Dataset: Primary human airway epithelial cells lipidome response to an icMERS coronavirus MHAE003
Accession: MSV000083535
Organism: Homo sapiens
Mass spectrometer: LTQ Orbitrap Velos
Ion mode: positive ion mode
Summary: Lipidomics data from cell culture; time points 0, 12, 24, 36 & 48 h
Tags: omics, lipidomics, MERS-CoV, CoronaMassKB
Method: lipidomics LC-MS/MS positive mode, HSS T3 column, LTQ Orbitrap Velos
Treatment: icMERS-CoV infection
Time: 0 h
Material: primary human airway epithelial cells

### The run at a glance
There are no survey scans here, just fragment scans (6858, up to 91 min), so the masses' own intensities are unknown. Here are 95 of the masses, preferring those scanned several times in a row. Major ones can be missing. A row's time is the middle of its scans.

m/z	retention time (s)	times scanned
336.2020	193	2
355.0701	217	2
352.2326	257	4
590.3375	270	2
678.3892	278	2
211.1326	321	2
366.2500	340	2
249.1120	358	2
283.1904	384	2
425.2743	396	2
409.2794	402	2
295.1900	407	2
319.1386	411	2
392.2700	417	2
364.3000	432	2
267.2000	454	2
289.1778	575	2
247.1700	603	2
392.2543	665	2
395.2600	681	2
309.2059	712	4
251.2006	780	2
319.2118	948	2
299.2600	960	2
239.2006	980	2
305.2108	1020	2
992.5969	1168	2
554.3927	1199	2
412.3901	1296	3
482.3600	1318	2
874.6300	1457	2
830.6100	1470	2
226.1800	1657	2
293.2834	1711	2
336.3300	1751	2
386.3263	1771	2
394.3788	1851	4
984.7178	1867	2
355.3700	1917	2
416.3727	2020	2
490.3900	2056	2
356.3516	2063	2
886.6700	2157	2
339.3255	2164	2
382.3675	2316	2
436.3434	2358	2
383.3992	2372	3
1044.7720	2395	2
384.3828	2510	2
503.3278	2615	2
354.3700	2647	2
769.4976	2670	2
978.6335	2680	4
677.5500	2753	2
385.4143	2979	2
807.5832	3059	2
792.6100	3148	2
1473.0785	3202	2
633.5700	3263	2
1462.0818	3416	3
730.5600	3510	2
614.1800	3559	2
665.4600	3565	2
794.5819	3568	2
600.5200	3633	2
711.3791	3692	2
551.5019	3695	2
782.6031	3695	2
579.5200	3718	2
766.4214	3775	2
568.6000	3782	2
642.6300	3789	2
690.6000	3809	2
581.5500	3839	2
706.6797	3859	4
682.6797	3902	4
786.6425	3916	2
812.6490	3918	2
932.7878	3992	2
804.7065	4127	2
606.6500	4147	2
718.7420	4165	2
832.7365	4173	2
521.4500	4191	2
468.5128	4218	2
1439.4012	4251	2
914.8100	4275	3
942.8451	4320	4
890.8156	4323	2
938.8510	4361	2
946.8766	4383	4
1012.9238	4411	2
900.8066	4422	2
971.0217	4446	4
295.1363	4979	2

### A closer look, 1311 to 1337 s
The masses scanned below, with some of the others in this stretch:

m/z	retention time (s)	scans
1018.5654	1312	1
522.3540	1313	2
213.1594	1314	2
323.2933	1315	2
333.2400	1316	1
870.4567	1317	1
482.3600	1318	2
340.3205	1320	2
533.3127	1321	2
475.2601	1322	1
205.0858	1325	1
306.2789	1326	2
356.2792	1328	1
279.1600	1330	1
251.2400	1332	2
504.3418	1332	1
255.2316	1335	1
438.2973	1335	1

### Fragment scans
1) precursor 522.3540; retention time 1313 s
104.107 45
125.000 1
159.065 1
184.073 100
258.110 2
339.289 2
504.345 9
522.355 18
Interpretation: Level 3: LPC 18:1 | C26H52NO7P | [M+H]+.
Peak formulas, by exact mass:
- 522.355 precursor
- 504.345 C26H51NO6P+ (loss of H2O)
- 184.073 C5H15NO4P+
- 104.107 C5H14NO+

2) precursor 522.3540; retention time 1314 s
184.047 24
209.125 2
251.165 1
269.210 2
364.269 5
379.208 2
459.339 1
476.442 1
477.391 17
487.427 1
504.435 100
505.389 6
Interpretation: Composition C26H53NO7P+; not identified further. This scan alone may not settle the call. Some main peaks are unassigned, so the spectrum may be mixed.

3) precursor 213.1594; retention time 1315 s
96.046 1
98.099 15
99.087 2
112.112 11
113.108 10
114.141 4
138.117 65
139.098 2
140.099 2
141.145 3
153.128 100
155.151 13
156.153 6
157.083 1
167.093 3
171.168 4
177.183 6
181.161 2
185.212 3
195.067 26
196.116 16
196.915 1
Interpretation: Tentative composition C11H21N2O2+. Some main peaks are unassigned, so the spectrum may be mixed.

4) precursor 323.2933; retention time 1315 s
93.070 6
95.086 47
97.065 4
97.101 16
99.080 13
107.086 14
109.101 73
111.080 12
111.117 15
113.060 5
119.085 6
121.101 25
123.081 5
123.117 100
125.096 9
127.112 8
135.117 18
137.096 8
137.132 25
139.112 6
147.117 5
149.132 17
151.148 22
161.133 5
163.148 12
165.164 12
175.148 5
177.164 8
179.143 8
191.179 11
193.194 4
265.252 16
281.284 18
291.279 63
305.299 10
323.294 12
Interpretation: Composition C21H39O2+; not identified further.
Peak formulas, by exact mass:
- 323.294 precursor
- 281.284 C19H37O+ (loss of C2H2O)
- 265.252 C18H33O+ (loss of C3H6O)
- 193.194 C14H25+ (loss of C7H14O2)
- 191.179 C14H23+ (loss of C7H16O2)
- 179.143 C12H19O+ (loss of C9H20O)
- 177.164 C13H21+ (loss of C8H18O2)
- 175.148 C13H19+
- 165.164 C12H21+ (loss of C9H18O2)
- 163.148 C12H19+ (loss of C9H20O2)
- 161.133 C12H17+
- 151.148 C11H19+ (loss of C10H20O2)
- 149.132 C11H17+ (loss of C10H22O2)
- 147.117 C11H15+
- 139.112 C9H15O+ (loss of C12H24O)
- 137.132 C10H17+ (loss of C11H22O2)
- 137.096 C9H13O+ (loss of C12H26O)
- 135.117 C10H15+ (loss of C11H24O2)
- 127.112 C8H15O+ (loss of C13H24O)
- 125.096 C8H13O+ (loss of C13H26O)
- 123.117 C9H15+
- 123.081 C8H11O+
- 121.101 C9H13+
- 119.085 C9H11+
- 113.060 C6H9O2+
- 111.117 C8H15+
- 111.080 C7H11O+
- 109.101 C8H13+
- 107.086 C8H11+
- 99.080 C6H11O+
- 97.101 C7H13+
- 97.065 C6H9O+
- 95.086 C7H11+
- 93.070 C7H9+

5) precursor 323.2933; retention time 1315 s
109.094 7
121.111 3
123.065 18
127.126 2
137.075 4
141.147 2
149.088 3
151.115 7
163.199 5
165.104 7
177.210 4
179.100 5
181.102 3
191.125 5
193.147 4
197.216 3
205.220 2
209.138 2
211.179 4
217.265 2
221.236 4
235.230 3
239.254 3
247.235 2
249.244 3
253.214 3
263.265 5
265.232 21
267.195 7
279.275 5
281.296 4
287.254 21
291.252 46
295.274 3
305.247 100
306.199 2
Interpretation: Composition C21H39O2+; not identified further. This scan alone may not settle the call. Some main peaks are unassigned, so the spectrum may be mixed.

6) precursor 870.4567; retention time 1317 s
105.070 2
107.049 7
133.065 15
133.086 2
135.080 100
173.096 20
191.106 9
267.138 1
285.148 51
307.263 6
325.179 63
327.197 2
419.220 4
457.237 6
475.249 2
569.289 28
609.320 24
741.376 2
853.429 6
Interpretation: Ion C54H64NO9+, likely [M+NH4]+ of C54H60O9; structure open.
Possible structures for C54H60O9 [M+NH4]+ (probability):
- 16% CC1(C)c2ccc(cc2)OCC(O)COc2ccc(cc2)C(C)(C)c2ccc(cc2)OCC(O)COc2ccc(cc2)C(C)(C)c2ccc(cc2)OCC(O)COc2ccc1cc2
- 6% CC(C)(c1ccc(O)cc1)c1ccc(OCC(O)COc2ccc(C(C)(C)c3ccc(OCC(O)COc4ccc(C(C)(C)c5ccc(OCC6CO6)cc5)cc4)cc3)cc2)cc1 (in silico)
- 3% C=C(C)c1ccccc1OCC(O)COc1ccc(C(C)(C)c2ccc(OCC(O)COc3ccc(C(C)(C)c4ccc(OCC(O)COc5ccccc5)cc4)cc3)cc2)cc1 (in silico)
- 75% other
Peak formulas, by exact mass:
- 853.429 C54H61O9+ (loss of NH3)
- 609.320 C39H45O6+
- 569.289 C36H41O6+
- 457.237 C30H33O4+
- 325.179 C21H25O3+
- 307.263 C20H35O2+
- 285.148 C18H21O3+
- 191.106 C12H15O2+
- 173.096 C12H13O+
- 135.080 C9H11O+
- 133.065 C9H9O+
- 107.049 C7H7O+

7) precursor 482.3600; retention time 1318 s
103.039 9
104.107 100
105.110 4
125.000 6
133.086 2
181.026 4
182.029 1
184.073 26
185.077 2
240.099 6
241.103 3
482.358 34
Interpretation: LPC O-16:0, C24H52NO6P, [M+H]+ (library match).
Peak formulas, by exact mass:
- 482.358 precursor
- 240.099 C8H19NO5P+
- 184.073 C5H15NO4P+
- 181.026 C5H10O5P+
- 125.000 C2H6O4P+
- 104.107 C5H14NO+

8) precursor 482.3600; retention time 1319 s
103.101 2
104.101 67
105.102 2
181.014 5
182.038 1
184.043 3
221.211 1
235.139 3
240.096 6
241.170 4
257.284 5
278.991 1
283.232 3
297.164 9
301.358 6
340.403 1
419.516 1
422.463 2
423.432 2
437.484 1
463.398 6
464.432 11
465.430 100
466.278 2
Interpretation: Composition C24H53NO6P+; not identified further. This scan alone may not settle the call. Some main peaks are unassigned, so the spectrum may be mixed.

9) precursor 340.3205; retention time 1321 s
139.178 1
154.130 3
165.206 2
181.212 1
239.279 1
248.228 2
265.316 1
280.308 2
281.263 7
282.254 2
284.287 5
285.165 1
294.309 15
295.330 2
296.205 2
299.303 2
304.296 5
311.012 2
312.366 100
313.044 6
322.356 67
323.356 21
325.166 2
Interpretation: Composition C21H42NO2+; not identified further. This scan alone may not settle the call. Some main peaks are unassigned, so the spectrum may be mixed.

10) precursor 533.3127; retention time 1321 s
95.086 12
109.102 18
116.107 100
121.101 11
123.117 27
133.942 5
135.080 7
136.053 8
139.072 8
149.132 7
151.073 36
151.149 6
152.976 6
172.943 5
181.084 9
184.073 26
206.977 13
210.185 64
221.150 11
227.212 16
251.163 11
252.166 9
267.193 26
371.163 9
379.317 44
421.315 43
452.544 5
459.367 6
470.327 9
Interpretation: Small ions: 151.149 C11H19+, 149.132 C11H17+, 123.117 C9H15+, 121.101 C9H13+, 109.102 C8H13+, 95.086 C7H11+. No formula scored well. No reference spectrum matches.

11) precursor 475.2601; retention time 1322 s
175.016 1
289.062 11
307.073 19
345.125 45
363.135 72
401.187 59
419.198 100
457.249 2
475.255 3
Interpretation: Losses from the precursor: C4H8 to 419.198. Formula candidates: C27H40O5P+, score 0.55; C26H39N2O4S+, score 0.08. If right, neutral C27H39O5P, [M+H]+. If C27H40O5P+: peaks explained: 419.198 C23H32O5P+, 401.187 C23H30O4P+, 363.135 C19H24O5P+, 345.125 C19H22O4P+, 307.073 C15H16O5P+, 289.062 C15H14O4P+. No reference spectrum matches.

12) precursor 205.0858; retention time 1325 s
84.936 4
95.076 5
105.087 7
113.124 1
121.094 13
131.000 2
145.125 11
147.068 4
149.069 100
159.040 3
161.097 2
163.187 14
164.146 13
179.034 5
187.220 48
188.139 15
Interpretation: Composition C12H13O3+; not identified further. This scan alone may not settle the call. Some main peaks are unassigned, so the spectrum may be mixed.

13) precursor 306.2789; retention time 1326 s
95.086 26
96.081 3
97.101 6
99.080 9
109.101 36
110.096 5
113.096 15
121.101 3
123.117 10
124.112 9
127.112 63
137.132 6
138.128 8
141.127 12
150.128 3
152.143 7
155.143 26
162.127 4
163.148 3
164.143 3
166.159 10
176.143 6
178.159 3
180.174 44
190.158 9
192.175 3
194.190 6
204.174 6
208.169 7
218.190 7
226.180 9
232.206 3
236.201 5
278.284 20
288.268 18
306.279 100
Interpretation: Composition C20H36NO+; not identified further.
Peak formulas, by exact mass:
- 306.279 precursor
- 288.268 C20H34N+ (loss of H2O)
- 278.284 C19H36N+ (loss of CO)
- 236.201 C15H26NO+ (loss of C5H10)
- 232.206 C16H26N+ (loss of C4H10O)
- 218.190 C15H24N+ (loss of C5H12O)
- 208.169 C13H22NO+ (loss of C7H14)
- 204.174 C14H22N+ (loss of C6H14O)
- 194.190 C13H24N+ (loss of C7H12O)
- 192.175 C13H22N+ (loss of C7H14O)
- 190.158 C13H20N+ (loss of C7H16O)
- 180.174 C12H22N+ (loss of C8H14O)
- 178.159 C12H20N+ (loss of C8H16O)
- 176.143 C12H18N+ (loss of C8H18O)
- 166.159 C11H20N+ (loss of C9H16O)
- 164.143 C11H18N+ (loss of C9H18O)
- 163.148 C12H19+ (loss of C8H17NO)
- 162.127 C11H16N+ (loss of C9H20O)
- 155.143 C10H19O+ (loss of C10H17N)
- 152.143 C10H18N+ (loss of C10H18O)
- 150.128 C10H16N+ (loss of C10H20O)
- 141.127 C9H17O+ (loss of C11H19N)
- 138.128 C9H16N+ (loss of C11H20O)
- 137.132 C10H17+ (loss of C10H19NO)
- 127.112 C8H15O+ (loss of C12H21N)
- 124.112 C8H14N+ (loss of C12H22O)
- 123.117 C9H15+ (loss of C11H21NO)
- 121.101 C9H13+ (loss of C11H23NO)
- 113.096 C7H13O+ (loss of C13H23N)
- 110.096 C7H12N+ (loss of C13H24O)
- 109.101 C8H13+ (loss of C12H23NO)
- 99.080 C6H11O+
- 97.101 C7H13+
- 96.081 C6H10N+
- 95.086 C7H11+

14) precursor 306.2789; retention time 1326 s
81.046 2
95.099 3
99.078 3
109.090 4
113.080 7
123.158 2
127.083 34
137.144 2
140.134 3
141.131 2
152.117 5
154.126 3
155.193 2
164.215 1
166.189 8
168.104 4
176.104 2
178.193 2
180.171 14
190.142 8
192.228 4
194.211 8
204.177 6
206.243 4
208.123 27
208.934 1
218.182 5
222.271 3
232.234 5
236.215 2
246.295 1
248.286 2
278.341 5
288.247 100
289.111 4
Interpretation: Composition C20H36NO+; not identified further. This scan alone may not settle the call.

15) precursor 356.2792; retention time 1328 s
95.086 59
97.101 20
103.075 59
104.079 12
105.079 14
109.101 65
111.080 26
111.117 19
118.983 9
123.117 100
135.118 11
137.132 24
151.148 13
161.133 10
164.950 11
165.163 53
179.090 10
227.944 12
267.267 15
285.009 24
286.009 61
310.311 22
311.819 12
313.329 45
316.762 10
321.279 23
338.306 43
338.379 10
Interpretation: Tentative composition C20H38NO4+. This scan alone may not settle the call.
Peak formulas, by exact mass:
- 267.267 C18H35O+ (loss of C2H3NO3)
- 165.163 C12H21+ (loss of C8H17NO4)
- 161.133 C12H17+
- 151.148 C11H19+
- 137.132 C10H17+
- 135.118 C10H15+
- 123.117 C9H15+
- 111.117 C8H15+
- 111.080 C7H11O+
- 109.101 C8H13+
- 103.075 C5H11O2+
- 97.101 C7H13+
- 95.086 C7H11+

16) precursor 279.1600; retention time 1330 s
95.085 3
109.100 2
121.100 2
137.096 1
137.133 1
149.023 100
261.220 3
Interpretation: [M+H]+ of C16H22O4; a weak lead is Dibutyl phthalate, CCCCOC(=O)c1ccccc1C(=O)OCCCC or something close to it.
Peak formulas, by exact mass:
- 149.023 C8H5O3+ (loss of C8H18O)

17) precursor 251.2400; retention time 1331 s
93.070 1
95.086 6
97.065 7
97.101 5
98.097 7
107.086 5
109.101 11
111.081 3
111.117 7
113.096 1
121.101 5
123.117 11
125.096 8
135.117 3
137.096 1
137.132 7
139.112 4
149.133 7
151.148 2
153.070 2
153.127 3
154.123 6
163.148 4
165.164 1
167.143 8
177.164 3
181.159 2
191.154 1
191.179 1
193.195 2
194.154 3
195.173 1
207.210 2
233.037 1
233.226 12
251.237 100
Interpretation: No formula scored well. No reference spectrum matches.

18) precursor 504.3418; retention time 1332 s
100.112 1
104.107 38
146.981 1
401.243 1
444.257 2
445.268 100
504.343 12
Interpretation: Tentatively the lipid LPC O-16:0 (C24H52NO6P, [M+Na]+).
Peak formulas, by exact mass:
- 504.343 precursor
- 445.268 C21H43NaO6P+ (loss of C3H9N)
- 104.107 C5H14NO+

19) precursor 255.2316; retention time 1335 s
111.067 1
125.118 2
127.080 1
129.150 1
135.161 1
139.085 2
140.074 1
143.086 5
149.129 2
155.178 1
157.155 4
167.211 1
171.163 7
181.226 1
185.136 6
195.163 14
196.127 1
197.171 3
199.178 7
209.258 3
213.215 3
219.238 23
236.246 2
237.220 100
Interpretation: Ion C16H31O2+, likely [M+H]+ of C16H30O2; structure open.
Peak formulas, by exact mass:
- 237.220 C16H29O+ (loss of H2O)

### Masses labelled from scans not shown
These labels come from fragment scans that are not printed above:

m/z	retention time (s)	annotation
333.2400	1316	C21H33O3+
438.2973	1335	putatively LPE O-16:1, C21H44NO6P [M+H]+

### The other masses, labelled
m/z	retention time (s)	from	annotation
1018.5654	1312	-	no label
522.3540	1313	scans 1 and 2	LPC 18:1, C26H52NO7P [M+H]+
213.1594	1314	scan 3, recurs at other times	tentatively C11H21N2O2+ (the spectrum may be mixed) (perhaps background, or a peak's tail)
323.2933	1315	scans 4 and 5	C21H39O2+
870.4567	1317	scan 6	probably C54H60O9 [M+NH4]+
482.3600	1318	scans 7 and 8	putatively LPC O-16:0, C24H52NO6P [M+H]+
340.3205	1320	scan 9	probably C21H42NO2+ (the spectrum may be mixed)
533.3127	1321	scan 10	no label
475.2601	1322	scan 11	no label
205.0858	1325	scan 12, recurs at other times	probably C12H13O3+ (the spectrum may be mixed) (perhaps background, or a peak's tail)
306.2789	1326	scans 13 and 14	C20H36NO+
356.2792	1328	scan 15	tentatively C20H38NO4+
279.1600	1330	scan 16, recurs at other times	tentatively Dibutyl phthalate or an isomer, C16H22O4 [M+H]+, usually a lab contaminant (perhaps background, or a peak's tail)
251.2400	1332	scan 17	no label
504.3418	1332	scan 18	tentatively LPC O-16:0, C24H52NO6P [M+Na]+
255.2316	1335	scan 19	probably C16H30O2 [M+H]+